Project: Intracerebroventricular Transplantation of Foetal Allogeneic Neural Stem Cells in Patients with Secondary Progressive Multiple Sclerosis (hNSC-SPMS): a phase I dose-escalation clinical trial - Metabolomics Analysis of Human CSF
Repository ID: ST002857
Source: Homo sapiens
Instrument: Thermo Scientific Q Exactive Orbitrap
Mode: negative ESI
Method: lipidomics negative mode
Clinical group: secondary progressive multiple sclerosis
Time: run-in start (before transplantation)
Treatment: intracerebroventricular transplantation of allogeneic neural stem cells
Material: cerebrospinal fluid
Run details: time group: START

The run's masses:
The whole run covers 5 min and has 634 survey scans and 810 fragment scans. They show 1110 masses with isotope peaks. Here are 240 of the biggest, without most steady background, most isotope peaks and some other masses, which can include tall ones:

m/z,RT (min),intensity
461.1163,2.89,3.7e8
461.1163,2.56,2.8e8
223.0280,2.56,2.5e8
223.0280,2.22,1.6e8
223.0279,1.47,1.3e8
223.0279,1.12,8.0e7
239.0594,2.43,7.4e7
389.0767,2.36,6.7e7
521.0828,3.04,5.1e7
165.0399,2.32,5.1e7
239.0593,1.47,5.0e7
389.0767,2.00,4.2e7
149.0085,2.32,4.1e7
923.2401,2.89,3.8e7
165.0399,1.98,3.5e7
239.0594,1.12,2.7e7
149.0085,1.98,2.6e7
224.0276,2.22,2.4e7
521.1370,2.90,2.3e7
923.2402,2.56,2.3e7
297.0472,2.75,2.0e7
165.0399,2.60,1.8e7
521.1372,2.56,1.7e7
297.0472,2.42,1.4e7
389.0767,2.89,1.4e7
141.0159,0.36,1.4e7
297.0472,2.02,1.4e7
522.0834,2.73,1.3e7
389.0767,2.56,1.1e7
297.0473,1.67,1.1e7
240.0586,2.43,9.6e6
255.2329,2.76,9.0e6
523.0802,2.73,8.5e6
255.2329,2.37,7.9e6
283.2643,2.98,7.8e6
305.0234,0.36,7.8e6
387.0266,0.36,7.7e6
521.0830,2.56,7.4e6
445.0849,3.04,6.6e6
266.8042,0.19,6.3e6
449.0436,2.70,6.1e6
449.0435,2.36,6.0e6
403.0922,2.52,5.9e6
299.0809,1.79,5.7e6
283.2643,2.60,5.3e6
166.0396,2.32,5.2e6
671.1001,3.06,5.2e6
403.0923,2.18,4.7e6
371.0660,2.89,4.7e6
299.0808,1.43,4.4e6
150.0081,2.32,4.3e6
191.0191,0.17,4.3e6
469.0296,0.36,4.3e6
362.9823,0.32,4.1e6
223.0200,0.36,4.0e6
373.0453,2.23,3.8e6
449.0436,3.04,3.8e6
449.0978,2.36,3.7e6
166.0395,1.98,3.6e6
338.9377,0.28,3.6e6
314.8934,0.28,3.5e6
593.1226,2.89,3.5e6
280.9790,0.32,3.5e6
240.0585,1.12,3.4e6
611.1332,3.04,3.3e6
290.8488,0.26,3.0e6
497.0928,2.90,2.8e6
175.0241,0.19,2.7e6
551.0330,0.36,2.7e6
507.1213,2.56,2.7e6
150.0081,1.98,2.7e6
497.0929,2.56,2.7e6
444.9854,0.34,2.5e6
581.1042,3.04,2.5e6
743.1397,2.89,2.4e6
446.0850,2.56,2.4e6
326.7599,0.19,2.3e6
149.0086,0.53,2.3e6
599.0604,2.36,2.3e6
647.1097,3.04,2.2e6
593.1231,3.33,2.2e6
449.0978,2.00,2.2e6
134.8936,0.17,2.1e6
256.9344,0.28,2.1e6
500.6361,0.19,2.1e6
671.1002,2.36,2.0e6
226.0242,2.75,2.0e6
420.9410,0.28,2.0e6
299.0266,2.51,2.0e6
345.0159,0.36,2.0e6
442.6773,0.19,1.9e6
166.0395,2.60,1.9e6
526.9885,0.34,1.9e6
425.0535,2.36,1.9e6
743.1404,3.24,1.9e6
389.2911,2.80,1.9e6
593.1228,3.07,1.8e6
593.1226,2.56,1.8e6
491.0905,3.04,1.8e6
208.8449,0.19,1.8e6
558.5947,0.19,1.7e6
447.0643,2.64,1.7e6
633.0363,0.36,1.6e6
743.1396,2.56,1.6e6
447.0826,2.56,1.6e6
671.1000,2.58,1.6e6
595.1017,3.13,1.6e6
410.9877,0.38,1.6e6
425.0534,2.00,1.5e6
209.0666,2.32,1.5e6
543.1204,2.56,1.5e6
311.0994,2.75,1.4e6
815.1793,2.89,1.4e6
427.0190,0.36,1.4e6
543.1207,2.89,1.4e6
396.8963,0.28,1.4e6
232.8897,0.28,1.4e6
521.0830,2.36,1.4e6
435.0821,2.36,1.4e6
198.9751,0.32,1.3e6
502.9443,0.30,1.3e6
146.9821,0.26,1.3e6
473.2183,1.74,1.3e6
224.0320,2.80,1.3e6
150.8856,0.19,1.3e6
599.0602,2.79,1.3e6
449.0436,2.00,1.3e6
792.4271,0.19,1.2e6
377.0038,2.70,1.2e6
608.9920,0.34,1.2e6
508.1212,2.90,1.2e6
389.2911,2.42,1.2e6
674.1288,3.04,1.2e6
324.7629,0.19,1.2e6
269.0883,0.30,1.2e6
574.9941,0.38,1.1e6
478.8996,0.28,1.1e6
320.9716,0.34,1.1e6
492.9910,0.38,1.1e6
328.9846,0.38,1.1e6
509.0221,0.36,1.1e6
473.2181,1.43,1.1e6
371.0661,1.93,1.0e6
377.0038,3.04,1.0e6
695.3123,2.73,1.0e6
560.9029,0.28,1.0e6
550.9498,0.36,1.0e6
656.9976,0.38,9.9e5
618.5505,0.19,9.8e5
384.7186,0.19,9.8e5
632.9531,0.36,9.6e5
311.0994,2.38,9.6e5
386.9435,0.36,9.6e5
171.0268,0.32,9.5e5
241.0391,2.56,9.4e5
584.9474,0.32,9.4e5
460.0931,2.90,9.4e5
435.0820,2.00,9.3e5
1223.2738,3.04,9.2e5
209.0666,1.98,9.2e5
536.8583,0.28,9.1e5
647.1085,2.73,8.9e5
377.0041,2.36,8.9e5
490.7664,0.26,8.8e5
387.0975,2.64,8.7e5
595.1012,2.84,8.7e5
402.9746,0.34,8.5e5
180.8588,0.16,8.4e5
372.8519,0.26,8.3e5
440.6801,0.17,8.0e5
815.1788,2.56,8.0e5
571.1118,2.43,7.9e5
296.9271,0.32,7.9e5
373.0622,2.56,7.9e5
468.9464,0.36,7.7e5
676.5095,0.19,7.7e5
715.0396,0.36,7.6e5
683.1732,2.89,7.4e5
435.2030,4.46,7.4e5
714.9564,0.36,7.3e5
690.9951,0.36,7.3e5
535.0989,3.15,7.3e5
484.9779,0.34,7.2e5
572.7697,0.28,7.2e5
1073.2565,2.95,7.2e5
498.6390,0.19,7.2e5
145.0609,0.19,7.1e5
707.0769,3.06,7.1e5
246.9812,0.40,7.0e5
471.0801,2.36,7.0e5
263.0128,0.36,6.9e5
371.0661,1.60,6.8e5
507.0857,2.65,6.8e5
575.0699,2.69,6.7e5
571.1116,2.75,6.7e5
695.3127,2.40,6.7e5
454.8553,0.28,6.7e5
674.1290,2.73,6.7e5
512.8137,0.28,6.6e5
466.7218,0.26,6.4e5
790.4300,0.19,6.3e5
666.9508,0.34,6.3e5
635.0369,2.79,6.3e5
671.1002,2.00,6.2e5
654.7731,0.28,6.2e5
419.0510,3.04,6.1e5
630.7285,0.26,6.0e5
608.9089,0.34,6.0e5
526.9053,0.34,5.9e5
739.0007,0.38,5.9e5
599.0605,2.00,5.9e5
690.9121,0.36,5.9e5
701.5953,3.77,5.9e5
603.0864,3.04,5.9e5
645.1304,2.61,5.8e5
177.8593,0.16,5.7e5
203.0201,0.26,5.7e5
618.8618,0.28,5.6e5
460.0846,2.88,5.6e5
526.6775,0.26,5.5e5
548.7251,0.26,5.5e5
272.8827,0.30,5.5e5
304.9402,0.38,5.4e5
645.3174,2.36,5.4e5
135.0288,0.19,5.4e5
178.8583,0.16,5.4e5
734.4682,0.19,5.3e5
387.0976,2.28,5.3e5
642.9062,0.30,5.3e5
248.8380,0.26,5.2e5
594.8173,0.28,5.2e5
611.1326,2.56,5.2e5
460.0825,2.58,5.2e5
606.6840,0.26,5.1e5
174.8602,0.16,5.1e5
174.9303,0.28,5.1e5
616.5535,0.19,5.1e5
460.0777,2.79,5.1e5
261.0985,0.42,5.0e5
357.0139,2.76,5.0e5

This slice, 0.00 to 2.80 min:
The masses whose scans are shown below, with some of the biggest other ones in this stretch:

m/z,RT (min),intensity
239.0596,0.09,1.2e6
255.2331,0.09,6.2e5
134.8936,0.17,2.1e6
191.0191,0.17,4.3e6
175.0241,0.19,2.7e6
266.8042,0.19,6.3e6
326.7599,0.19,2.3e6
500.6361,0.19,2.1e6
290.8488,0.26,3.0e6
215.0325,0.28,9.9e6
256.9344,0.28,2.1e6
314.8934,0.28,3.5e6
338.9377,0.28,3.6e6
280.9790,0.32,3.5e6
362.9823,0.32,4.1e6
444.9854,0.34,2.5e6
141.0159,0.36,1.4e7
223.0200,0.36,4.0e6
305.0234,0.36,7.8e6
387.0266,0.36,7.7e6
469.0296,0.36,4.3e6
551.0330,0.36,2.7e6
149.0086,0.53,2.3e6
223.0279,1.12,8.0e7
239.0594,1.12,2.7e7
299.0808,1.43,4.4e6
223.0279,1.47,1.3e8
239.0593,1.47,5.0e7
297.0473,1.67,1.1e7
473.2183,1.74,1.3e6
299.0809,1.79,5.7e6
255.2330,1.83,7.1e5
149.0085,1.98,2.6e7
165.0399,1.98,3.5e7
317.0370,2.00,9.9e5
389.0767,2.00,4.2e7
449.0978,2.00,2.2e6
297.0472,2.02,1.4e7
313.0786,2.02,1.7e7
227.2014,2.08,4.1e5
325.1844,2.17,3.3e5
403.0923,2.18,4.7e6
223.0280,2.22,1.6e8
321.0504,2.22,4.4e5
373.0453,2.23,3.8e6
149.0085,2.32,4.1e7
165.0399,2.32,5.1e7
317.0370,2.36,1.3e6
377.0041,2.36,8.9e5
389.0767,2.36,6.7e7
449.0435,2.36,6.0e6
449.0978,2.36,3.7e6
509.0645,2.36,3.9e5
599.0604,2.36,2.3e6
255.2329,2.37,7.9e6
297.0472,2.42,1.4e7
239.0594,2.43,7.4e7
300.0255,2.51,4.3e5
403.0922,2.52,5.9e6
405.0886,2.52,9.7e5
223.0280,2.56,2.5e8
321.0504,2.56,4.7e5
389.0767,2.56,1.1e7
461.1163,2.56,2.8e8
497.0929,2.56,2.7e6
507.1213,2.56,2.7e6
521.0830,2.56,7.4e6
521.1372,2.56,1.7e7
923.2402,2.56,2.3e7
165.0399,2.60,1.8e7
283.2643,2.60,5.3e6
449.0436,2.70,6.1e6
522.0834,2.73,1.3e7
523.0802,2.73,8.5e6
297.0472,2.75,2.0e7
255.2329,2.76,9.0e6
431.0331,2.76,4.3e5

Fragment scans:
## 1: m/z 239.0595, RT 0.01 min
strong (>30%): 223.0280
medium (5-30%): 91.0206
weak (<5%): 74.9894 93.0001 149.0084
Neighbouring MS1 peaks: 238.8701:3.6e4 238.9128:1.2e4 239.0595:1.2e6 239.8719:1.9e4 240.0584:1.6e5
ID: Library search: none. Formula candidates: C11H12ClN2O2-, score 0.68. Top candidate: [M-H]- of C11H13ClN2O2.

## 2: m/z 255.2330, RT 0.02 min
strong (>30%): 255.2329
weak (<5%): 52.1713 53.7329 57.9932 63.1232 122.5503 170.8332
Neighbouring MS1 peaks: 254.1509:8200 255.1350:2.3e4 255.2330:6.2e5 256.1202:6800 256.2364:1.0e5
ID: The ion is C16H31O2-. A better scan would help confirm this.

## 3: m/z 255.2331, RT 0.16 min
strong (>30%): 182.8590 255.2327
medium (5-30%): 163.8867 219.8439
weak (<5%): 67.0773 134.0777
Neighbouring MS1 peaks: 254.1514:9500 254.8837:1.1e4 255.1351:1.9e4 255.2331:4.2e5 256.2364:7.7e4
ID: The ion is C16H31O2-.

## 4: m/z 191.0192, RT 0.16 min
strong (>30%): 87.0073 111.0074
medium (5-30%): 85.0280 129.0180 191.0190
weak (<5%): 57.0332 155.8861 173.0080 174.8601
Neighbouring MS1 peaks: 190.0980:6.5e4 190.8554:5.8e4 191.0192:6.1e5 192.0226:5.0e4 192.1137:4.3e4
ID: The ion is C6H7O7-. A better scan would help confirm this.

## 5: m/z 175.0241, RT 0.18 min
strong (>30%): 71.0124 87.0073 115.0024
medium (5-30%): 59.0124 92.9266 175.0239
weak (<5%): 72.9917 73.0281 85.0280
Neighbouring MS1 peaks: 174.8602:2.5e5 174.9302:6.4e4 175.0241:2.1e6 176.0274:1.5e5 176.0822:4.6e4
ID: Ion formula probably C6H7O6-. This spectrum alone may not be enough to confirm it.

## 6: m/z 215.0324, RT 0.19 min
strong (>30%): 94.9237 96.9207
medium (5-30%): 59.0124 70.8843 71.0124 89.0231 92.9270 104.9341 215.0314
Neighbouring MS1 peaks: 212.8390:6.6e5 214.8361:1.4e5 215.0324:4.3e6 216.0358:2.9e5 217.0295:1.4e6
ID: Likely inorganic or metal-containing ion.

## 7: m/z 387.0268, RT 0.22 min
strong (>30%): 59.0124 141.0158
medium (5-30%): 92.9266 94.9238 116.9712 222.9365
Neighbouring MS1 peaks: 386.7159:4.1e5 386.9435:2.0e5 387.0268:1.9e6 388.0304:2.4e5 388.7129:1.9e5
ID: Probably not a sample metabolite as such: salt cluster ion, C10H15O10Na4-.

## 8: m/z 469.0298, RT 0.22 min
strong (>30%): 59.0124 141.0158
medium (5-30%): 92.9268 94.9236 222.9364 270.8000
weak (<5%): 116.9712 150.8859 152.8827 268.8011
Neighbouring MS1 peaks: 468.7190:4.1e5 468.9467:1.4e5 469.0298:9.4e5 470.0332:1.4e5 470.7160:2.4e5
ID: Probably not a sample metabolite as such: salt cluster ion, C12H18O12Na5-.

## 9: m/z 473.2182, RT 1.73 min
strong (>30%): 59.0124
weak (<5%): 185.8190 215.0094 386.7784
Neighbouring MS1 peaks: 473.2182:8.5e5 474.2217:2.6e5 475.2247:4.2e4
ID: Ion formula probably C26H33O8-. A better scan would help confirm this.

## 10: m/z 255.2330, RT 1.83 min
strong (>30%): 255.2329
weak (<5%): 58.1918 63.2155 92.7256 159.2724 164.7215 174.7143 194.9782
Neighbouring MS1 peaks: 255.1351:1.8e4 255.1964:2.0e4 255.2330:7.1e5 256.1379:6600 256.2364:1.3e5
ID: Ion formula probably C16H31O2-. A better scan would help confirm this.

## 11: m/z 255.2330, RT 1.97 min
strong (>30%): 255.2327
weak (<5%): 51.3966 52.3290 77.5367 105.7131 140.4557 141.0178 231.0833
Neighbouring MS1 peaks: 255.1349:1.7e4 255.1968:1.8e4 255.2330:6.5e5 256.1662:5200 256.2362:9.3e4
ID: The ion is C16H31O2-. A better scan would help confirm this.

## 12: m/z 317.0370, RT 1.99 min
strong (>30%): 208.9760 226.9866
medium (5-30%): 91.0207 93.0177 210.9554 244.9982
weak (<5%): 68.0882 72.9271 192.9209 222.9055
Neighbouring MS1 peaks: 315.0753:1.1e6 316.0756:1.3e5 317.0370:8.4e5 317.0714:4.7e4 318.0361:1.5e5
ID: Likely inorganic or metal-containing ion.

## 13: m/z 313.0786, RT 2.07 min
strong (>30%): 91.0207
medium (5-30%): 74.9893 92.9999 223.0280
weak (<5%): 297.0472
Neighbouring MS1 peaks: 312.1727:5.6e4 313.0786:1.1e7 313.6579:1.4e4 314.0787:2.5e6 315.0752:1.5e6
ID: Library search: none. Formula candidates: C14H18ClN2O2S-, score 0.31.

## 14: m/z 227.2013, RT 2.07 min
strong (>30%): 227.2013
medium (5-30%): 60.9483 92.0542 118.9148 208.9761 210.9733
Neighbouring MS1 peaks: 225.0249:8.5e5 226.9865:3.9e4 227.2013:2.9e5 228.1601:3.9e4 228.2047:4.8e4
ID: Ion formula probably C14H27O2-.

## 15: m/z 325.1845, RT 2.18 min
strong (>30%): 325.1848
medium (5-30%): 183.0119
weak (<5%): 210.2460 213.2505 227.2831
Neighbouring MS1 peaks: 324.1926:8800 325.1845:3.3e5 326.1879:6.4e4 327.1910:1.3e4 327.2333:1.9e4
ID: Likely formula C18H30O3S ([M-H]-, ion C18H29O3S-).

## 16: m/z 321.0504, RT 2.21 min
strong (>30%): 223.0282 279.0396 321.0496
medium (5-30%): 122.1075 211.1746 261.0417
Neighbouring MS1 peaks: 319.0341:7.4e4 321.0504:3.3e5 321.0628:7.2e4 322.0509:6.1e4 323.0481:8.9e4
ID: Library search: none. Formula candidates: C10H14N2O8P-, score 0.08; C11H14ClN2O7-, score 0.08. Neutral losses: C2H2O to 279.0396.

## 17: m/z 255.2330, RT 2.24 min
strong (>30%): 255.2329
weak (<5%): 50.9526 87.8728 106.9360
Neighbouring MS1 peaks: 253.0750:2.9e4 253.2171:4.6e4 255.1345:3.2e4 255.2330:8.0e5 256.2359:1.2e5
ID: The ion is C16H31O2-.

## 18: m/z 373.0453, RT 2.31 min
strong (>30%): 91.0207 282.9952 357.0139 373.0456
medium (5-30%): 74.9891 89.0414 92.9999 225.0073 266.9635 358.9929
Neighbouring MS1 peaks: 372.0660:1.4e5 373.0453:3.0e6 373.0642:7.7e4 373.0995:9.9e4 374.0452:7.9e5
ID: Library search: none. Formula candidates: C12H13N4O8S-, score 0.16.

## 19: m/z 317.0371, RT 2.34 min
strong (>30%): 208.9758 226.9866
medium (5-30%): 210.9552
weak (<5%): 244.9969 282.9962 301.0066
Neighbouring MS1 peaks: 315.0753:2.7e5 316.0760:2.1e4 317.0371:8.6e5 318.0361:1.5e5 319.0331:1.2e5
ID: Likely inorganic or metal-containing ion.

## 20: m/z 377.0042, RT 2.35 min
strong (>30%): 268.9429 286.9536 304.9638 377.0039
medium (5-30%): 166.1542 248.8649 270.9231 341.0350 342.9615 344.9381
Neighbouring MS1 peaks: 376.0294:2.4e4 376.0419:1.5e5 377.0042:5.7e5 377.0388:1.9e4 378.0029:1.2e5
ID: Likely inorganic or metal-containing ion.

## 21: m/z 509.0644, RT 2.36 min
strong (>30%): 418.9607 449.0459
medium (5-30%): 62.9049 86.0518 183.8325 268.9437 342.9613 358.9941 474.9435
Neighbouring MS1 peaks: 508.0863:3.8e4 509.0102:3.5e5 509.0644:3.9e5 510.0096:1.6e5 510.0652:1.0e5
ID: Likely inorganic or metal-containing ion. The spectrum may be mixed.

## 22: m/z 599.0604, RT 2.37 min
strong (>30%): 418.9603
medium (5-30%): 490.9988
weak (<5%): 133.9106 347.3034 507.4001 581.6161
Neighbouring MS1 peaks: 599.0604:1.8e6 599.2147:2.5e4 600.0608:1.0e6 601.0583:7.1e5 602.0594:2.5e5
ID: Likely inorganic or metal-containing ion.

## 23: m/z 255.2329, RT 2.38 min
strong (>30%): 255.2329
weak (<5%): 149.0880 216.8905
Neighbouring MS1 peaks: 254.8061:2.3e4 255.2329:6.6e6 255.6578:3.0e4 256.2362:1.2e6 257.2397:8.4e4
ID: Ion formula probably C16H31O2-. A better scan would help confirm this.

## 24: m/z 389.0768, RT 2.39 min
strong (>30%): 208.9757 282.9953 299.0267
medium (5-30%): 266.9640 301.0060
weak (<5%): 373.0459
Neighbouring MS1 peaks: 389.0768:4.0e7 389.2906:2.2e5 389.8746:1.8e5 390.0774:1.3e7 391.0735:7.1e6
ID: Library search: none. Formula candidates: C13H17N4O8S-, score 0.45.

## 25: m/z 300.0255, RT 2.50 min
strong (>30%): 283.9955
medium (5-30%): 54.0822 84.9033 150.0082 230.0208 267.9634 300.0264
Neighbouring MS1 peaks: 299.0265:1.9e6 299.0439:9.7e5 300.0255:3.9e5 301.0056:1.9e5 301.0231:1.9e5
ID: Ion formula probably C16H11ClNOS-. A better scan would help confirm this.
Ranked candidates for C16H12ClNOS [M-H]-:
CC1=C(C(=O)c2ccccc2)Sc2cc(Cl)ccc2N1 0.07
(7-chloro-1H-indol-3-yl)-(2-methylsulfanylphenyl)methanone, CSc1ccccc1C(=O)c1c[nH]c2c(Cl)cccc12 0.04
(4-chloro-1H-indol-3-yl)-(2-methylsulfanylphenyl)methanone, CSc1ccccc1C(=O)c1c[nH]c2cccc(Cl)c12 0.03
not listed 0.86
Peaks:
m/z 283.9955 C15H7ClNOS- (loss of CH4)
m/z 300.0264 C16H11ClNOS- (precursor)

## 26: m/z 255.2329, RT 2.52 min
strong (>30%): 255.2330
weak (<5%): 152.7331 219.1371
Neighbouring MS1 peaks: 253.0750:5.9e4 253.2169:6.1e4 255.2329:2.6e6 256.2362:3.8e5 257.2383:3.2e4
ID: Ion formula probably C16H31O2-. A better scan would help confirm this.

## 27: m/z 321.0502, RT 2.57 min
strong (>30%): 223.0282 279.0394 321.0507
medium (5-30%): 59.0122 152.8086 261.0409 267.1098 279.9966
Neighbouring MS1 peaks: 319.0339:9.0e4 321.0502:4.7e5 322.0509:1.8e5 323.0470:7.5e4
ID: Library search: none. No confident formula. Neutral losses: C2H2O to 279.0394.

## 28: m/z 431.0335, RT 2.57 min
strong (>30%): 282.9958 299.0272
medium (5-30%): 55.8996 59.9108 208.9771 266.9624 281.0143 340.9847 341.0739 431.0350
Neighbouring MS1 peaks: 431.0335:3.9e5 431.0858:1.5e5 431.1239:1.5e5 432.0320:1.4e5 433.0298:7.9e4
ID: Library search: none. Formula candidates: C13H19O12S2-, score 0.66; C14H15N4O8S2-, score 0.13. Assuming C13H19O12S2-: fragments: 341.0739 C11H17O12-, 208.9771 C5H5O7S-.

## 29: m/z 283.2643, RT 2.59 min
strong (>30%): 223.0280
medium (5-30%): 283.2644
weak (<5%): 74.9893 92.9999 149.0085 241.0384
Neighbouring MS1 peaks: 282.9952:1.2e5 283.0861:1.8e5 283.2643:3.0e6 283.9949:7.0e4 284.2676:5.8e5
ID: Ion formula probably C18H35O2-. Much of the strong signal is not assigned to this ion.

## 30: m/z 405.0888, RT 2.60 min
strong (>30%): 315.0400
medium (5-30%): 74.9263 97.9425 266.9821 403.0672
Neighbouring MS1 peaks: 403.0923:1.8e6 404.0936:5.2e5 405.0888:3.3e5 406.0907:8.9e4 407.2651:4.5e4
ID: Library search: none. Formula candidates: C16H23O8P2-, score 0.10.

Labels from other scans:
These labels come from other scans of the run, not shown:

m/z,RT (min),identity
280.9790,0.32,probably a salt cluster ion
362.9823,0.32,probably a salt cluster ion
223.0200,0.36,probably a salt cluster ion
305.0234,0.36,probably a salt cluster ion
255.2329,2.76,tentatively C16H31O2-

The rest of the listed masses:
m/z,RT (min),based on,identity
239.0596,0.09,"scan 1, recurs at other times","unknown (perhaps background, or a peak's tail)"
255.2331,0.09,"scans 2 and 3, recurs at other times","probably C16H31O2- (perhaps background, or a peak's tail)"
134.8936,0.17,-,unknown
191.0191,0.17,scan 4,probably C6H7O7-
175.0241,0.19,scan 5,tentatively C6H7O6-
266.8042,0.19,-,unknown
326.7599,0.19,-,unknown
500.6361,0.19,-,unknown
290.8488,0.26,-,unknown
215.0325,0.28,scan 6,probably an inorganic or metal-containing ion
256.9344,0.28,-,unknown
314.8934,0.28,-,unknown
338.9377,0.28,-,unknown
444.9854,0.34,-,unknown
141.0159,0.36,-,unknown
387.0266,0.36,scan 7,probably a salt cluster ion
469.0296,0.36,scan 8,probably a salt cluster ion
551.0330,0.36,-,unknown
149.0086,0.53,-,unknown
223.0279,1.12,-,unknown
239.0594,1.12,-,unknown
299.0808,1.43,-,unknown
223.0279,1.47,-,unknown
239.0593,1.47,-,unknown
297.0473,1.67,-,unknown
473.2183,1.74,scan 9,tentatively C26H33O8-
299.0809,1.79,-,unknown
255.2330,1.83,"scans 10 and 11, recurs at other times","tentatively C16H31O2- (perhaps background, or a peak's tail)"
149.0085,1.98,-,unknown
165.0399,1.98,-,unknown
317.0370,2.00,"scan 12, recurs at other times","probably an inorganic or metal-containing ion (perhaps background, or a peak's tail)"
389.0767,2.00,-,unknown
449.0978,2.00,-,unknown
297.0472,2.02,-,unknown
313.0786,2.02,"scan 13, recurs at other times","unknown (perhaps background, or a peak's tail)"
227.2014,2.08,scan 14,tentatively C14H27O2-
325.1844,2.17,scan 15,probably C18H30O3S [M-H]-
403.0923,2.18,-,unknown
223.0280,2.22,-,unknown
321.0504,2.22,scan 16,unknown
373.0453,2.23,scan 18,unknown
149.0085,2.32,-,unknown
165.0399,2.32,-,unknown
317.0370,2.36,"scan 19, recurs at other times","probably an inorganic or metal-containing ion (perhaps background, or a peak's tail)"
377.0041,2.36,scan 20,probably an inorganic or metal-containing ion
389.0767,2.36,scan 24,unknown
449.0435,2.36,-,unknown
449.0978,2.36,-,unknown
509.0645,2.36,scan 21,probably an inorganic or metal-containing ion
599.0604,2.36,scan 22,probably an inorganic or metal-containing ion
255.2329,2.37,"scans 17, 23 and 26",probably C16H31O2-
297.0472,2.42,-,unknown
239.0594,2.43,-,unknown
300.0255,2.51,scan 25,tentatively C16H11ClNOS-
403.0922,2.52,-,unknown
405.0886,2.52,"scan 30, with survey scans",probably an isotope peak of 403.0922
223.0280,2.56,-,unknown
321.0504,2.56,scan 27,unknown
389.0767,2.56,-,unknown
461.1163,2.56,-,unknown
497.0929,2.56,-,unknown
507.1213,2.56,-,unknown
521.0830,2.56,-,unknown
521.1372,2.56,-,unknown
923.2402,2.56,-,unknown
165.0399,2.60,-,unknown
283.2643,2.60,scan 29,tentatively C18H35O2- (the spectrum may be mixed)
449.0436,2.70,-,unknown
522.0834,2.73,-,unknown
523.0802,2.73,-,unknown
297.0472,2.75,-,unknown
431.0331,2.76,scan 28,unknown